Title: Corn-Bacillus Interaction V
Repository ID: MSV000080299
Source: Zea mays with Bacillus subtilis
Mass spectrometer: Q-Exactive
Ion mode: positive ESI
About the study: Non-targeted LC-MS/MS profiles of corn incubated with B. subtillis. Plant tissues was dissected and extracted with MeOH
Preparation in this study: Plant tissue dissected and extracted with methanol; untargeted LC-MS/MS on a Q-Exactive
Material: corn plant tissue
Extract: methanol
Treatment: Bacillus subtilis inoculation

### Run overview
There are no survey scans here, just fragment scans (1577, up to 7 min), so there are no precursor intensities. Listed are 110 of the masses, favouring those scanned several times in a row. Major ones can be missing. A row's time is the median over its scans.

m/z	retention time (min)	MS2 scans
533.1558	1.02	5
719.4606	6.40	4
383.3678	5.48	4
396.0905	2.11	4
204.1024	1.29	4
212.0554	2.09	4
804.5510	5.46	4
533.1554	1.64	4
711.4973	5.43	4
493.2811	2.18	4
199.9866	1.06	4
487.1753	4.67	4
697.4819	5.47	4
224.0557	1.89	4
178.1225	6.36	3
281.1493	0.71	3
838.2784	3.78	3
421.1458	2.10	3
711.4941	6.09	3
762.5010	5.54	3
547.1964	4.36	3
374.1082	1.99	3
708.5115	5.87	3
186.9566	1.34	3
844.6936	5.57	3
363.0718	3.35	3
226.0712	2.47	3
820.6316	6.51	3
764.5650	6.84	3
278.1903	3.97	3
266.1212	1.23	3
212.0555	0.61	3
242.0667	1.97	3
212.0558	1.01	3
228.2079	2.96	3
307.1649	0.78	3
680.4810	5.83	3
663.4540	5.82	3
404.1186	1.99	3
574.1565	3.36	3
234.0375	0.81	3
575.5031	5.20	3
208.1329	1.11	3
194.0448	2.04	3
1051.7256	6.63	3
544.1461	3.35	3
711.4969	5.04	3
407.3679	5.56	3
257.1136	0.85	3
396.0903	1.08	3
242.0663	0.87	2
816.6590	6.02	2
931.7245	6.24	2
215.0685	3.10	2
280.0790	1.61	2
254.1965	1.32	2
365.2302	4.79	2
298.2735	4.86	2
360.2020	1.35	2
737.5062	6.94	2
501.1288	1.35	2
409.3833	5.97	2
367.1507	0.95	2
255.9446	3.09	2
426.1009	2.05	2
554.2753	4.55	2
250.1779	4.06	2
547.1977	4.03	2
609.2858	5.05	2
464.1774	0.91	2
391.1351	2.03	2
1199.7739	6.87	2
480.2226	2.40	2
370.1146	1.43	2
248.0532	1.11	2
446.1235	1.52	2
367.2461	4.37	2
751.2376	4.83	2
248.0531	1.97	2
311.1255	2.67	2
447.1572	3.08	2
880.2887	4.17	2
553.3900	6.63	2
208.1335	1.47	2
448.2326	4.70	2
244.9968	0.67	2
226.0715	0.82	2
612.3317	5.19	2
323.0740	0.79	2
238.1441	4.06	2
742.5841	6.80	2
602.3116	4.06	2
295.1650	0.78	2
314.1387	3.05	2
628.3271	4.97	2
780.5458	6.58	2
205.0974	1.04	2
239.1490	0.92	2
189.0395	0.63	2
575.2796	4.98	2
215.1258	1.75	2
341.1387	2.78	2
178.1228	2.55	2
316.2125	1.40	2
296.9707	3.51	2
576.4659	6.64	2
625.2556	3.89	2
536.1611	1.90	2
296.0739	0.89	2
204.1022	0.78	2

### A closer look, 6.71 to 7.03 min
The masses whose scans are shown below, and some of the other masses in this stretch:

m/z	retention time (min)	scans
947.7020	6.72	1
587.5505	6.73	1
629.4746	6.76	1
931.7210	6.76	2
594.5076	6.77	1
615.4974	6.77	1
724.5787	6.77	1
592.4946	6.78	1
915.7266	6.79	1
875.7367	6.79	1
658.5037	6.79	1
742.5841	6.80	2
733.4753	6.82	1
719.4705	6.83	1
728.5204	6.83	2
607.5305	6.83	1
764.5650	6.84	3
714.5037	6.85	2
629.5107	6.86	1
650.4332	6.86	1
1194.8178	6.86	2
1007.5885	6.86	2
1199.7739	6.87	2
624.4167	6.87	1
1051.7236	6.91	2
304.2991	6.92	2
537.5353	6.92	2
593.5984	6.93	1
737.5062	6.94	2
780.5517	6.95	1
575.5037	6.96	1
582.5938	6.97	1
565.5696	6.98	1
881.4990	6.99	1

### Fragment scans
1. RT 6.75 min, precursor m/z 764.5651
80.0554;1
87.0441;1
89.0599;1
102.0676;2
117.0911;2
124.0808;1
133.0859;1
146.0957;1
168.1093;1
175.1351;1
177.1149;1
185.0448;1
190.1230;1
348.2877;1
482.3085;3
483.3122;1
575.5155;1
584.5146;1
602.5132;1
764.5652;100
Mass differences fit C6H10O5 to 602.5132. Likely the lipid HexCer 36:2;O3 (C42H79NO9, [M+Na]+). This scan alone may not settle the call.

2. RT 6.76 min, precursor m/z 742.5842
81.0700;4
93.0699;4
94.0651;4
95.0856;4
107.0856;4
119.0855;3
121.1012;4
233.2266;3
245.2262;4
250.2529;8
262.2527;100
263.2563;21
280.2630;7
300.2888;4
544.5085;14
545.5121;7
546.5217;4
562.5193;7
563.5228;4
Elutes with scan 1, and together they fit one molecule, C42H79NO9, as [M+Na]+ there and [M+H]+ here. [M+H]+ of HexCer 36:2;O3, C42H79NO9.

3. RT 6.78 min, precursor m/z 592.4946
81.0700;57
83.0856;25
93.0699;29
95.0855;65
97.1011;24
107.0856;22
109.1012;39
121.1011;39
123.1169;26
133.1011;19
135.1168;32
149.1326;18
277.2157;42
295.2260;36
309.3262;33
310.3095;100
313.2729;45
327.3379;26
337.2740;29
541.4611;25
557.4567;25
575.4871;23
Assigned product ions: 310.3095 C20H40NO+, 95.0855 C7H11+, 81.0700 C6H9+. Ion formula probably C36H66NO5+.

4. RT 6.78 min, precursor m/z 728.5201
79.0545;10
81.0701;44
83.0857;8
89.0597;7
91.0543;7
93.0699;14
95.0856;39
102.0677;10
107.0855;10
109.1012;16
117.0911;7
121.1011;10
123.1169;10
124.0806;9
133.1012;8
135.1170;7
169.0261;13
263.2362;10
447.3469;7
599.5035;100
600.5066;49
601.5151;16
Peaks explained: 599.5035 C39H67O4+, 95.0856 C7H11+, 81.0701 C6H9+. Likely CCCCCC=CCC=CCCCCCCCC(=O)OCC(COP(=O)(O)OC)OC(=O)CCCCCCCC=CCC=CCCCCC or a close isomer (C40H71O8P, [M+NH4]+).

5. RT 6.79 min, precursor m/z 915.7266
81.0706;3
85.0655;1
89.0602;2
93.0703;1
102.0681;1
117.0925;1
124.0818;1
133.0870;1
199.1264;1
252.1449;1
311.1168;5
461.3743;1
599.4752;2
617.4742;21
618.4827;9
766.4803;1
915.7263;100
Small ions: 89.0602 C4H9O2+, 81.0706 C6H9+.

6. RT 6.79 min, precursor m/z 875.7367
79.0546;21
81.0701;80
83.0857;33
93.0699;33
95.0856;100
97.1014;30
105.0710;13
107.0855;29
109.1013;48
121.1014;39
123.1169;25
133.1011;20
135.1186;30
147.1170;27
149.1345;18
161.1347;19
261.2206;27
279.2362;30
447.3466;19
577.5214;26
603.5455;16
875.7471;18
Small ions: 121.1014 C9H13+, 109.1013 C8H13+, 95.0856 C7H11+, 83.0857 C6H11+, 81.0701 C6H9+.

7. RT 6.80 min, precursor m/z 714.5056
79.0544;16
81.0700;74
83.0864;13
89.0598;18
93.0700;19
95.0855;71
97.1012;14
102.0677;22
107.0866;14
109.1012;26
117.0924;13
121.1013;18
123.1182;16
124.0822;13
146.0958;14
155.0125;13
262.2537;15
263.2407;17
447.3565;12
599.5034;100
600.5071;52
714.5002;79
Small ions: 121.1013 C9H13+, 109.1012 C8H13+, 95.0855 C7H11+, 93.0700 C7H9+, 81.0700 C6H9+.

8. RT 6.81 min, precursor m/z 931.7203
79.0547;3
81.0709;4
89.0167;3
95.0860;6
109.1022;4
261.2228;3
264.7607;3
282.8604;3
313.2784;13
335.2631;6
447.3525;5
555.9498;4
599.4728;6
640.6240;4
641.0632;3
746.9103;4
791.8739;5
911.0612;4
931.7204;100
Small ions: 95.0860 C7H11+, 79.0547 C6H7+.

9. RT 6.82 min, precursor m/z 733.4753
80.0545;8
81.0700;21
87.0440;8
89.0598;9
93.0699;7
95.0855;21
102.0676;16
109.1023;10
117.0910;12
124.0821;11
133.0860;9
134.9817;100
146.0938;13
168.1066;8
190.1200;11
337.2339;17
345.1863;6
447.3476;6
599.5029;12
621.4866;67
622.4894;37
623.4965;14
[M+Na]+ of C40H71O8P; a weak lead is CCCCCC=CCC=CCCCCCCCC(=O)OCC(COP(=O)(O)OC)OC(=O)CCCCCCCC=CCC=CCCCCC or something close to it. This scan alone may not settle the call.

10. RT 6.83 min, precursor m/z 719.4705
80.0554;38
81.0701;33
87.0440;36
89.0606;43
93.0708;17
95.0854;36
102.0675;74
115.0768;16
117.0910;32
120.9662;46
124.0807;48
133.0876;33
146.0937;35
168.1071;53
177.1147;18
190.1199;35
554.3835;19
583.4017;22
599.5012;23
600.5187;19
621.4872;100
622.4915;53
Small ions: 117.0910 C6H13O2+, 95.0854 C7H11+, 87.0440 C4H7O2+, 81.0701 C6H9+.

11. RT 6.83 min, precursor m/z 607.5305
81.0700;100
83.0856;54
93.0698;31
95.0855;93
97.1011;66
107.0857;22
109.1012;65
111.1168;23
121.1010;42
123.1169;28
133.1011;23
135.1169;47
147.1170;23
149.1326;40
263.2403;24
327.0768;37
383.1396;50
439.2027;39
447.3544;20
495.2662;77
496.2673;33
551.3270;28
Peaks explained: 95.0855 C7H11+, 81.0700 C6H9+. Ion C38H71O5+, likely [M+H]+ of C38H70O5; structure open.

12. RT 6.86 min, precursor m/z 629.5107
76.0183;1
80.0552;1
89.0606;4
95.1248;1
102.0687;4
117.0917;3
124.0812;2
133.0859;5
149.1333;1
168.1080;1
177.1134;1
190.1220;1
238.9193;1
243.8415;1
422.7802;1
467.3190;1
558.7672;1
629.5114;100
Elutes with scan 11, and the two masses fit one molecule, C38H70O5, as [M+H]+ there and [M+Na]+ here. So this ion is probably C38H70NaO5+.

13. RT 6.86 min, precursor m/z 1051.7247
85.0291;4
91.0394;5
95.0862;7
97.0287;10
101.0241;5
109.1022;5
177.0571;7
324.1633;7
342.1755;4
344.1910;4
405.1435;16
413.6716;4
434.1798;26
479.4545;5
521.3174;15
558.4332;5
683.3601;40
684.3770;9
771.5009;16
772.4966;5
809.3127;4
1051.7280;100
Small ions: 101.0241 C4H5O3+, 97.0287 C5H5O2+, 95.0862 C7H11+, 91.0394 C3H7O3+, 85.0291 C4H5O2+.

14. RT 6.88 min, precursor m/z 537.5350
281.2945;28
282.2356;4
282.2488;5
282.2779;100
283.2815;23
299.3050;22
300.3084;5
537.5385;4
Fragments: 299.3050 C18H39N2O+, 282.2779 C18H36NO+, 281.2945 C18H37N2+. [M+H]+ of C34H68N2O2; a weak lead is N-[2-(hexadecanoylamino)ethyl]hexadecanamide, CCCCCCCCCCCCCCCC(=O)NCCNC(=O)CCCCCCCCCCCCCCC or something close to it. Class: Fatty Acyls.

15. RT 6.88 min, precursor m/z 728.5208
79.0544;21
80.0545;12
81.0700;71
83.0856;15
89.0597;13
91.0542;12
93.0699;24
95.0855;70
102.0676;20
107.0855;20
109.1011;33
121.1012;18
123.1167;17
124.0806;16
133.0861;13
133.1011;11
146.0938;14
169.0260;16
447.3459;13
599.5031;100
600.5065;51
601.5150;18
Assigned product ions: 599.5031 C39H67O4+, 95.0855 C7H11+, 81.0700 C6H9+. Likely CCCCCC=CCC=CCCCCCCCC(=O)OCC(COP(=O)(O)OC)OC(=O)CCCCCCCC=CCC=CCCCCC or a close isomer (C40H71O8P, [M+NH4]+).

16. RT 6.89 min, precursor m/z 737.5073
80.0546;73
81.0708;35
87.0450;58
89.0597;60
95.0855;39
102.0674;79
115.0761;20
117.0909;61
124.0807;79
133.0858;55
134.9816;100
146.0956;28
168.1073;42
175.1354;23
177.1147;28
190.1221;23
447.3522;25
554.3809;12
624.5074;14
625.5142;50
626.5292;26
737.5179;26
Ion formula probably C40H75NaO8P+. This ion alone may not settle the call.

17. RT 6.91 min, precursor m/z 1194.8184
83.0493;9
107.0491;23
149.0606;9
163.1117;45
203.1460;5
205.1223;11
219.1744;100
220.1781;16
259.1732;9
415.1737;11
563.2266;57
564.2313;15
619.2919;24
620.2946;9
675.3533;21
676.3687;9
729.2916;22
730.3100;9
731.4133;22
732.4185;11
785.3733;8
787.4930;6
Peaks explained: 731.4133 C44H59O9+, 729.2916 C41H45O12+, 675.3533 C40H51O9+, 219.1744 C15H23O+, 163.1117 C11H15O+, 107.0491 C7H7O+. [M+NH4]+ of C73H108O12, probably Antioxidant 1010, CC(C)(C)c1cc(CCC(=O)OCC(COC(=O)CCc2cc(C(C)(C)C)c(O)c(C(C)(C)C)c2)(COC(=O)CCc2cc(C(C)(C)C)c(O)c(C(C)(C)C)c2)COC(=O)CCc2cc(C(C)(C)C)c(O)c(C(C)(C)C)c2)cc(C(C)(C)C)c1O.
Candidates for C73H108O12 [M+NH4]+, with the chance of each: Antioxidant 1010, CC(C)(C)c1cc(CCC(=O)OCC(COC(=O)CCc2cc(C(C)(C)C)c(O)c(C(C)(C)C)c2)(COC(=O)CCc2cc(C(C)(C)C)c(O)c(C(C)(C)C)c2)COC(=O)CCc2cc(C(C)(C)C)c(O)c(C(C)(C)C)c2)cc(C(C)(C)C)c1O 0.83; other 0.17

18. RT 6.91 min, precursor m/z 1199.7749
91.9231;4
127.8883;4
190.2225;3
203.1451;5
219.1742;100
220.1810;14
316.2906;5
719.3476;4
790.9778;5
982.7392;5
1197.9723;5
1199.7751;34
Appears at about the same time as scan 17, and together they fit one molecule, C73H108O12, as [M+NH4]+ there and [M+Na]+ here. [M+Na]+ of C73H108O12; best candidate, uncertain: Antioxidant 1010, CC(C)(C)c1cc(CCC(=O)OCC(COC(=O)CCc2cc(C(C)(C)C)c(O)c(C(C)(C)C)c2)(COC(=O)CCc2cc(C(C)(C)C)c(O)c(C(C)(C)C)c2)COC(=O)CCc2cc(C(C)(C)C)c(O)c(C(C)(C)C)c2)cc(C(C)(C)C)c1O. Class: Carboxylic acids and derivatives. This ion alone may not settle the call.

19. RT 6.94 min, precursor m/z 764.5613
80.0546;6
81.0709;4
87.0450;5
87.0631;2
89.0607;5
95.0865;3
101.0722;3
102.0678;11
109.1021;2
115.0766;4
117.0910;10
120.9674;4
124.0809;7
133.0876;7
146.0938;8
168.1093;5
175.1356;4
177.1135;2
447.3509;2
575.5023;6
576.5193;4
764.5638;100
A weak lead: HexCer 36:2;O3, C42H79NO9, [M+Na]+. This scan alone may not settle the call.

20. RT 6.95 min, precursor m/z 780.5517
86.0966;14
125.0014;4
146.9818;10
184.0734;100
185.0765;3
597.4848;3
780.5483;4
Fragments: 184.0734 C5H15NO4P+, 86.0966 C5H12N+. Likely the lipid PC 36:5 (C44H78NO8P, [M+H]+).

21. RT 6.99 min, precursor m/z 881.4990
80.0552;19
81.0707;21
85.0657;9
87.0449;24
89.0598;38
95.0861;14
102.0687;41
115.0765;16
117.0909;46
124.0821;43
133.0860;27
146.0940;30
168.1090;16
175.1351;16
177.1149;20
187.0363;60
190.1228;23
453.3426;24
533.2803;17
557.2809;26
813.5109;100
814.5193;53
Small ions: 133.0860 C6H13O3+, 117.0909 C6H13O2+, 95.0861 C7H11+, 89.0598 C4H9O2+, 81.0707 C6H9+.

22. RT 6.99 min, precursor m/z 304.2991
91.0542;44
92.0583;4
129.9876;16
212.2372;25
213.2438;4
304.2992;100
Benzododecinium, CCCCCCCCCCCC[N+](C)(C)Cc1ccccc1 or a close isomer (C21H38N, [M]+). Class: Benzene and substituted derivatives.

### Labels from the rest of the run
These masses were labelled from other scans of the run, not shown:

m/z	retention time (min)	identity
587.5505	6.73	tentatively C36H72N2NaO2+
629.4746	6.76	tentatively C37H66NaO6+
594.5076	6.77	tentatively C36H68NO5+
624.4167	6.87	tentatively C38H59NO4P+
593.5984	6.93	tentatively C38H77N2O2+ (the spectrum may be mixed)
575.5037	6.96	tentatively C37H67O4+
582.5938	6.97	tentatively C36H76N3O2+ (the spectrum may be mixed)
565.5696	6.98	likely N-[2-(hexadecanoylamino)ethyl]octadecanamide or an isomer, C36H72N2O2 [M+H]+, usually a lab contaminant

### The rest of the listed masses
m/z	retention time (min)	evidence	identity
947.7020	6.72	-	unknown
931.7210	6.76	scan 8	unknown
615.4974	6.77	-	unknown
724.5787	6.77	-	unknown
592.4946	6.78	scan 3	tentatively C36H66NO5+
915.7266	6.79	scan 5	unknown
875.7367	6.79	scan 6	unknown
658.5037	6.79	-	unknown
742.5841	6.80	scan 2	HexCer 36:2;O3, C42H79NO9 [M+H]+
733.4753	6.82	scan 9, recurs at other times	tentatively CCCCCC=CCC=CCCCCCCCC(=O)OCC(COP(=O)(O)OC)OC(=O)CCCCCCCC=CCC=CCCCCC or an isomer, C40H71O8P [M+Na]+ (perhaps background, or a peak's tail)
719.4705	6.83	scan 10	unknown
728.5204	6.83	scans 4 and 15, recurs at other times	likely CCCCCC=CCC=CCCCCCCCC(=O)OCC(COP(=O)(O)OC)OC(=O)CCCCCCCC=CCC=CCCCCC or an isomer, C40H71O8P [M+NH4]+ (perhaps background, or a peak's tail)
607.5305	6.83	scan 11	probably C38H70O5 [M+H]+
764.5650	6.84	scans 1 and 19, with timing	probably [M+Na]+ of the molecule that gives 742.5841 (HexCer 36:2;O3)
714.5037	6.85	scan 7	unknown
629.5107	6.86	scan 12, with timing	probably [M+Na]+ of the molecule that gives 607.5305 (C38H70O5)
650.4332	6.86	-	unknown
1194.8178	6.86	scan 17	likely Antioxidant 1010, C73H108O12 [M+NH4]+, usually a lab contaminant
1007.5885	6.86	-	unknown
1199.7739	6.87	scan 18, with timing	probably [M+Na]+ of the molecule that gives 1194.8178 (likely Antioxidant 1010), usually a lab contaminant
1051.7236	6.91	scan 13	unknown
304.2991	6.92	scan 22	Benzododecinium or an isomer, C21H38N [M]+, usually a lab contaminant
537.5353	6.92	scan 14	tentatively N-[2-(hexadecanoylamino)ethyl]hexadecanamide or an isomer, C34H68N2O2 [M+H]+, usually a lab contaminant
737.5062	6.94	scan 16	tentatively C40H75NaO8P+
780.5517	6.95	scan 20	likely PC 36:5, C44H78NO8P [M+H]+
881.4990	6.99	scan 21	unknown

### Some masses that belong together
- At 6.80 min, 2 masses probably come from one molecule, HexCer 36:2;O3 (C42H79NO9): 742.5841 [M+H]+ and 764.5650 [M+Na]+.
- At 6.83 min, 2 masses probably come from one molecule, C38H70O5: 607.5305 [M+H]+ and 629.5107 [M+Na]+.
- At 6.86 min, 2 masses probably come from one molecule, likely Antioxidant 1010 (C73H108O12), usually a lab contaminant: 1194.8178 [M+NH4]+ and 1199.7739 [M+Na]+.